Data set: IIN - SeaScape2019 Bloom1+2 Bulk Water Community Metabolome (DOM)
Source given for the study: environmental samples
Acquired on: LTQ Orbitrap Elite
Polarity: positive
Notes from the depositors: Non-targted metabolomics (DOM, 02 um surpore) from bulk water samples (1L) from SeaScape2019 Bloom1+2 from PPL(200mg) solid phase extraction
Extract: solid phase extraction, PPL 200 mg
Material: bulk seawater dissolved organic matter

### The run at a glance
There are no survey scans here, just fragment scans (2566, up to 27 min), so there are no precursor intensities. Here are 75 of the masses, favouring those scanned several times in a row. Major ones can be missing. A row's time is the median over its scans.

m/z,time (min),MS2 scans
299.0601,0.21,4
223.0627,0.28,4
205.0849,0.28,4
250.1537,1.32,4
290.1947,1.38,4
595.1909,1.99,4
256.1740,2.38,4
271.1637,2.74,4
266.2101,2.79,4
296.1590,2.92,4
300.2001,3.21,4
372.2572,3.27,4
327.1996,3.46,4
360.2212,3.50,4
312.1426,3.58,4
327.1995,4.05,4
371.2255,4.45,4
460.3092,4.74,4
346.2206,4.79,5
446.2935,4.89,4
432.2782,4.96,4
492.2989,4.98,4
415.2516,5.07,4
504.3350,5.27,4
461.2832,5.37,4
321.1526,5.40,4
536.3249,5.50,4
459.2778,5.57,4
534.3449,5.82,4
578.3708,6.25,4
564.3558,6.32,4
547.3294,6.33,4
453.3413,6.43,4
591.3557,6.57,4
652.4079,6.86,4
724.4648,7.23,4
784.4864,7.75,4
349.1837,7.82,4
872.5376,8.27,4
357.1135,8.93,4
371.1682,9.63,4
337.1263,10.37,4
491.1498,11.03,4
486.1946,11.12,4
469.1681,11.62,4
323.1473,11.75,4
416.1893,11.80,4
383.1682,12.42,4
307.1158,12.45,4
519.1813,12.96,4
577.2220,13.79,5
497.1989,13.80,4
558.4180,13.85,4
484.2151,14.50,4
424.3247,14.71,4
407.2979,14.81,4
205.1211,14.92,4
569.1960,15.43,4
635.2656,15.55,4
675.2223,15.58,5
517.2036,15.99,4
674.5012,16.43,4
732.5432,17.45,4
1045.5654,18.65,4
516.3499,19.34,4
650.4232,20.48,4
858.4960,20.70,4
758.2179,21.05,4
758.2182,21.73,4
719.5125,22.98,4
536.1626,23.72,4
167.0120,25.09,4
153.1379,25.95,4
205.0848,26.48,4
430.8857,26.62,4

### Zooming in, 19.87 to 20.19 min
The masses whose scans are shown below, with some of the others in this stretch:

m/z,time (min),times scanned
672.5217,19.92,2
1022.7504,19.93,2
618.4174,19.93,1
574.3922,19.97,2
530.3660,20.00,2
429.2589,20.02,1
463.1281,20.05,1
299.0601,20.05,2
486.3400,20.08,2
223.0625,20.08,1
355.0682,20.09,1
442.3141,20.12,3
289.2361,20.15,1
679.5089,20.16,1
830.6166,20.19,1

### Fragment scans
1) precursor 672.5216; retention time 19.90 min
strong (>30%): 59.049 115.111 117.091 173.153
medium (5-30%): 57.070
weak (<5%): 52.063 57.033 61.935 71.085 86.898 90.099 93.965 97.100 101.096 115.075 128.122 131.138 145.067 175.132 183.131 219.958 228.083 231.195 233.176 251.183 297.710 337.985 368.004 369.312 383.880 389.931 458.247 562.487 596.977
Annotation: Ion C34H74NO11+, likely [M+NH4]+ of C34H70O11; structure open. Estimated probability 0.96.
Annotated peaks:
- m/z 173.153 C10H21O2+
- m/z 117.091 C6H13O2+
- m/z 115.111 C7H15O+
- m/z 59.049 C3H7O+
- m/z 57.070 C4H9+
Chance of each structure for C34H70O11 [M+NH4]+:
- CCCCOC(C)COC(C)COC(C)COC(C)COC(C)COC(C)COC(C)COC(C)COC(C)COC(C)CO 20%
- CCCCOCC(C)OCC(C)OCC(C)OCC(C)OCC(C)OCC(C)OCC(C)OCC(C)OCC(C)OCC(C)O (in silico) 18%
- other 62%

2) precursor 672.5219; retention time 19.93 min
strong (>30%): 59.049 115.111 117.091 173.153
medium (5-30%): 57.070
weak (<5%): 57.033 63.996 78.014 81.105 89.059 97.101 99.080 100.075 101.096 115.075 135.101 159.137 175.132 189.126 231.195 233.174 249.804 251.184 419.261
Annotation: Ion C34H74NO11+, likely [M+NH4]+ of C34H70O11; structure open. Estimated probability 0.97.
Annotated peaks:
- m/z 173.153 C10H21O2+
- m/z 117.091 C6H13O2+
- m/z 115.111 C7H15O+
- m/z 101.096 C6H13O+
- m/z 59.049 C3H7O+
- m/z 57.070 C4H9+
Chance of each structure for C34H70O11 [M+NH4]+:
- CCCCOC(C)COC(C)COC(C)COC(C)COC(C)COC(C)COC(C)COC(C)COC(C)COC(C)CO 20%
- CCCCOCC(C)OCC(C)OCC(C)OCC(C)OCC(C)OCC(C)OCC(C)OCC(C)OCC(C)OCC(C)O (in silico) 18%
- other 62%

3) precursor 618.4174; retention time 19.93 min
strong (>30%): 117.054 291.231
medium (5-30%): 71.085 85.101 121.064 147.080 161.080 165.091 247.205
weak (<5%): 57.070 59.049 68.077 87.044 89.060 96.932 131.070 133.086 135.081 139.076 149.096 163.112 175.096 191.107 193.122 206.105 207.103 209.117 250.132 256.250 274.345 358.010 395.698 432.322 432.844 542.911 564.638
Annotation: Tentatively CCCCCCCCCc1ccc(OCCOCCOCCOCCOCCOCCOCCOCC(=O)OC)cc1 or a related isomer (C32H56O10, [M+NH4]+). Estimated probability 0.53. Likely class: Phenol ethers.
Annotated peaks:
- m/z 291.231 C19H31O2+
- m/z 247.205 C17H27O+
- m/z 165.091 C10H13O2+
- m/z 161.080 C7H13O4+
- m/z 147.080 C10H11O+
- m/z 133.086 C6H13O3+
- m/z 121.064 C8H9O+
- m/z 117.054 C5H9O3+
- m/z 89.060 C4H9O2+
- m/z 87.044 C4H7O2+
- m/z 85.101 C6H13+
- m/z 71.085 C5H11+
- m/z 59.049 C3H7O+
Chance of each structure for C32H56O10 [M+NH4]+:
- CCCCCCCCCc1ccc(OCCOCCOCCOCCOCCOCCOCCOCC(=O)OC)cc1 35%
- CCCCCCCCCc1ccc(OCCOCCOCCOCCOCCOCCOCCOCCC(=O)O)cc1 7%
- other 58%

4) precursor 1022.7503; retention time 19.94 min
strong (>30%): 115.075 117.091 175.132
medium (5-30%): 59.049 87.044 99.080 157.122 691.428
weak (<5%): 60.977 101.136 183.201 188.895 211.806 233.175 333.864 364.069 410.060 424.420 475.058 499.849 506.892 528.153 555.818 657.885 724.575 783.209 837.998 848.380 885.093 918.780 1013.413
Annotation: Tentatively CC(O)COC(C)COC(C)COC(C)COC(C)COC(C)COC(C)COC(C)COC(C)COC(C)COC(C)COC(C)COC(C)COC(C)COC(C)COC(C)COC(C)CO (C51H104O18, [M+NH4]+). Estimated probability 0.56.
Annotated peaks:
- m/z 175.132 C9H19O3+
- m/z 157.122 C9H17O2+
- m/z 117.091 C6H13O2+
- m/z 115.075 C6H11O2+
- m/z 99.080 C6H11O+
- m/z 87.044 C4H7O2+
- m/z 59.049 C3H7O+
Chance of each structure for C51H104O18 [M+NH4]+:
- CC(O)COC(C)COC(C)COC(C)COC(C)COC(C)COC(C)COC(C)COC(C)COC(C)COC(C)COC(C)COC(C)COC(C)COC(C)COC(C)COC(C)CO 56%
- other 44%

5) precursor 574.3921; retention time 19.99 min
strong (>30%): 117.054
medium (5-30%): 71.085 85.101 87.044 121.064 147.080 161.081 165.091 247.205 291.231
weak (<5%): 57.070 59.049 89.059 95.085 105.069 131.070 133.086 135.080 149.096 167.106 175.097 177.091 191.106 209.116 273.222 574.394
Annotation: Tentatively CCCCCCCCCc1ccc(OCCOCCOCCOCCOCCOCCOCC(=O)OC)cc1 or a related isomer (C30H52O9, [M+NH4]+). Estimated probability 0.53.
Annotated peaks:
- m/z 574.394 precursor
- m/z 291.231 C19H31O2+
- m/z 247.205 C17H27O+
- m/z 165.091 C10H13O2+
- m/z 161.081 C7H13O4+
- m/z 147.080 C10H11O+
- m/z 121.064 C8H9O+
- m/z 117.054 C5H9O3+
- m/z 87.044 C4H7O2+
- m/z 85.101 C6H13+
- m/z 71.085 C5H11+
Chance of each structure for C30H52O9 [M+NH4]+:
- CCCCCCCCCc1ccc(OCCOCCOCCOCCOCCOCCOCC(=O)OC)cc1 41%
- CCCCCCCCCc1ccc(OCCOCCOCCOCCOCCOCCOCCC(=O)O)cc1 19%
- other 40%

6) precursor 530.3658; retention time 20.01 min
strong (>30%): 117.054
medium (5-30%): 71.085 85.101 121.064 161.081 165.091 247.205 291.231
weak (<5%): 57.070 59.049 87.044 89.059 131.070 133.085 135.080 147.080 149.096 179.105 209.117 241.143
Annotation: Tentatively CCCCCCCCCc1ccc(OCCOCCOCCOCCOCCOCC(=O)OC)cc1 or a related isomer (C28H48O8, [M+NH4]+). Estimated probability 0.52.
Annotated peaks:
- m/z 291.231 C19H31O2+
- m/z 247.205 C17H27O+
- m/z 209.117 C12H17O3+
- m/z 165.091 C10H13O2+
- m/z 161.081 C7H13O4+
- m/z 121.064 C8H9O+
- m/z 117.054 C5H9O3+
- m/z 85.101 C6H13+
- m/z 71.085 C5H11+
Chance of each structure for C28H48O8 [M+NH4]+:
- CCCCCCCCCc1ccc(OCCOCCOCCOCCOCCOCC(=O)OC)cc1 27%
- CCCCCCC(C)(C)c1ccc(OCCOCCOCCOCCOCCOCC(=O)OC)cc1 (in silico) 9%
- other 64%

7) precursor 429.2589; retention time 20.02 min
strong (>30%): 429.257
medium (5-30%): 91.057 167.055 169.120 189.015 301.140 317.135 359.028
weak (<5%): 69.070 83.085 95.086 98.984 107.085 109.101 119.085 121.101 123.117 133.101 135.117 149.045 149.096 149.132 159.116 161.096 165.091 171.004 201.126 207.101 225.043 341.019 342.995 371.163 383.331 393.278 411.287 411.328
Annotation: Reads as siloxane background ion. Estimated probability 0.95.

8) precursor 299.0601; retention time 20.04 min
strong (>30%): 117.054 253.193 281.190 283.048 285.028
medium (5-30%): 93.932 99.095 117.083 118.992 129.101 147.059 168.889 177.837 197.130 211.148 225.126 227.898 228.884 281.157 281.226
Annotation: Tentative composition C12H16N2O3PS+.

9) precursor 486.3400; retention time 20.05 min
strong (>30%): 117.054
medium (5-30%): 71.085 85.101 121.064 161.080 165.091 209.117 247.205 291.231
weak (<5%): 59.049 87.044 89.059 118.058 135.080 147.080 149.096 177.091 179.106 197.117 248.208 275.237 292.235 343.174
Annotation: Tentatively CCCCCCCCCc1ccc(OCCOCCOCCOCCOCC(=O)OC)cc1 or a related isomer (C26H44O7, [M+NH4]+). Estimated probability 0.51.
Annotated peaks:
- m/z 291.231 C19H31O2+ loss of C7H17NO5
- m/z 247.205 C17H27O+
- m/z 209.117 C12H17O3+
- m/z 197.117 C11H17O3+
- m/z 165.091 C10H13O2+
- m/z 161.080 C7H13O4+
- m/z 121.064 C8H9O+
- m/z 117.054 C5H9O3+
- m/z 85.101 C6H13+
- m/z 71.085 C5H11+
- m/z 59.049 C3H7O+

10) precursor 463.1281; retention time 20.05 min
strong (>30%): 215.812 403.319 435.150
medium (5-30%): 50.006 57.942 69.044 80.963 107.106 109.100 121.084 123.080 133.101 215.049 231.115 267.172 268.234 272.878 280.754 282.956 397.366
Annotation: Small ions: 123.080 C8H11O+, 69.044 C3H5N2+. No confident formula. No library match.

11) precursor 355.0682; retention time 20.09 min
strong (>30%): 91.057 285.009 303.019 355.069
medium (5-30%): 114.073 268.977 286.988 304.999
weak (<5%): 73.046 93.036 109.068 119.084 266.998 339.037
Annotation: Reads as siloxane background ion. This scan alone may not settle the call. Estimated probability 0.93.

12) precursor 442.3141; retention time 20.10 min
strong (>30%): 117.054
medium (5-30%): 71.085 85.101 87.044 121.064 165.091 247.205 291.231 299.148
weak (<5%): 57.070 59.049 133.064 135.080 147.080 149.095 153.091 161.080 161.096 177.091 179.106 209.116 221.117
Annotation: Composition C24H44NO6+; not identified further. Estimated probability 1.00.
Annotated peaks:
- m/z 299.148 C15H23O6+ loss of C9H21N
- m/z 291.231 C19H31O2+ loss of C5H13NO4
- m/z 247.205 C17H27O+ loss of C7H17NO5
- m/z 165.091 C10H13O2+
- m/z 121.064 C8H9O+
- m/z 117.054 C5H9O3+
- m/z 87.044 C4H7O2+
- m/z 85.101 C6H13+
- m/z 71.085 C5H11+

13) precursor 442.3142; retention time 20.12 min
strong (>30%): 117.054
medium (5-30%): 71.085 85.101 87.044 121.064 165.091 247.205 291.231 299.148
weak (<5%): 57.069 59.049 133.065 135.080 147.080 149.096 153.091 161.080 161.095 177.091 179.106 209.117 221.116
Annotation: Composition C24H44NO6+; not identified further. Estimated probability 1.00.
Annotated peaks:
- m/z 299.148 C15H23O6+ loss of C9H21N
- m/z 291.231 C19H31O2+ loss of C5H13NO4
- m/z 247.205 C17H27O+ loss of C7H17NO5
- m/z 221.116 C13H17O3+
- m/z 165.091 C10H13O2+
- m/z 121.064 C8H9O+
- m/z 117.054 C5H9O3+
- m/z 87.044 C4H7O2+
- m/z 85.101 C6H13+
- m/z 71.085 C5H11+

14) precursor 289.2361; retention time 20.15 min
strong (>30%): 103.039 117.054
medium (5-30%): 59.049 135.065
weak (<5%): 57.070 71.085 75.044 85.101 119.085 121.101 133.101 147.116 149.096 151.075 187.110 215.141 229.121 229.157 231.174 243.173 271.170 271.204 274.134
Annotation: Ion C16H33O4+, likely [M+H]+ of C16H32O4; structure open. Estimated probability 0.95.
Annotated peaks:
- m/z 135.065 C5H11O4+ loss of C11H22
- m/z 117.054 C5H9O3+ loss of C11H24O
- m/z 103.039 C4H7O3+ loss of C12H26O
- m/z 85.101 C6H13+
- m/z 75.044 C3H7O2+
- m/z 71.085 C5H11+
- m/z 59.049 C3H7O+

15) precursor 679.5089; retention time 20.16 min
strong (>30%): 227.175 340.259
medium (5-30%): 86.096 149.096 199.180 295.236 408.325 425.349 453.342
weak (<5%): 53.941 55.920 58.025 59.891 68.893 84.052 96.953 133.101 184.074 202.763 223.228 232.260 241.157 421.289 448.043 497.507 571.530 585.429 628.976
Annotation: Composition C36H67N6O6+; not identified further. Estimated probability 0.99.
Annotated peaks:
- m/z 453.342 C24H45N4O4+
- m/z 340.259 C18H34N3O3+
- m/z 295.236 C17H31N2O2+
- m/z 241.157 C17H21O+
- m/z 227.175 C12H23N2O2+
- m/z 199.180 C11H23N2O+
- m/z 149.096 C10H13O+
- m/z 133.101 C10H13+
- m/z 86.096 C5H12N+

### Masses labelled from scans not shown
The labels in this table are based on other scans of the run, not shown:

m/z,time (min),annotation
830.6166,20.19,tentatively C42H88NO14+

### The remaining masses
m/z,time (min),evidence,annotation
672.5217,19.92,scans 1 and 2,probably C34H70O11 [M+NH4]+
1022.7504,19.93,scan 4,"tentatively CC(O)COC(C)COC(C)COC(C)COC(C)COC(C)COC(C)COC(C)COC(C)COC(C)COC(C)COC(C)COC(C)COC(C)COC(C)COC(C)COC(C)CO, C51H104O18 [M+NH4]+, usually a lab contaminant"
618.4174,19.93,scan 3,"tentatively CCCCCCCCCc1ccc(OCCOCCOCCOCCOCCOCCOCCOCC(=O)OC)cc1 or an isomer, C32H56O10 [M+NH4]+, usually a lab contaminant"
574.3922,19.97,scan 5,"tentatively CCCCCCCCCc1ccc(OCCOCCOCCOCCOCCOCCOCC(=O)OC)cc1 or an isomer, C30H52O9 [M+NH4]+, usually a lab contaminant"
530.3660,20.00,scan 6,"tentatively CCCCCCCCCc1ccc(OCCOCCOCCOCCOCCOCC(=O)OC)cc1 or an isomer, C28H48O8 [M+NH4]+, usually a lab contaminant"
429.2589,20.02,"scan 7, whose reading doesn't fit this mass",unassigned
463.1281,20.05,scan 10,unassigned
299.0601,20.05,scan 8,tentatively C12H16N2O3PS+
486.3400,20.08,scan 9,"tentatively CCCCCCCCCc1ccc(OCCOCCOCCOCCOCC(=O)OC)cc1 or an isomer, C26H44O7 [M+NH4]+, usually a lab contaminant"
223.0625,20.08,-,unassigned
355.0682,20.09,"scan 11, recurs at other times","probably a siloxane background ion (perhaps background, or a peak's tail)"
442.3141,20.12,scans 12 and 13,"C24H44NO6+, in a PEG-type series, so probably a contaminant"
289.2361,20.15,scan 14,probably C16H32O4 [M+H]+
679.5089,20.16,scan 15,C36H67N6O6+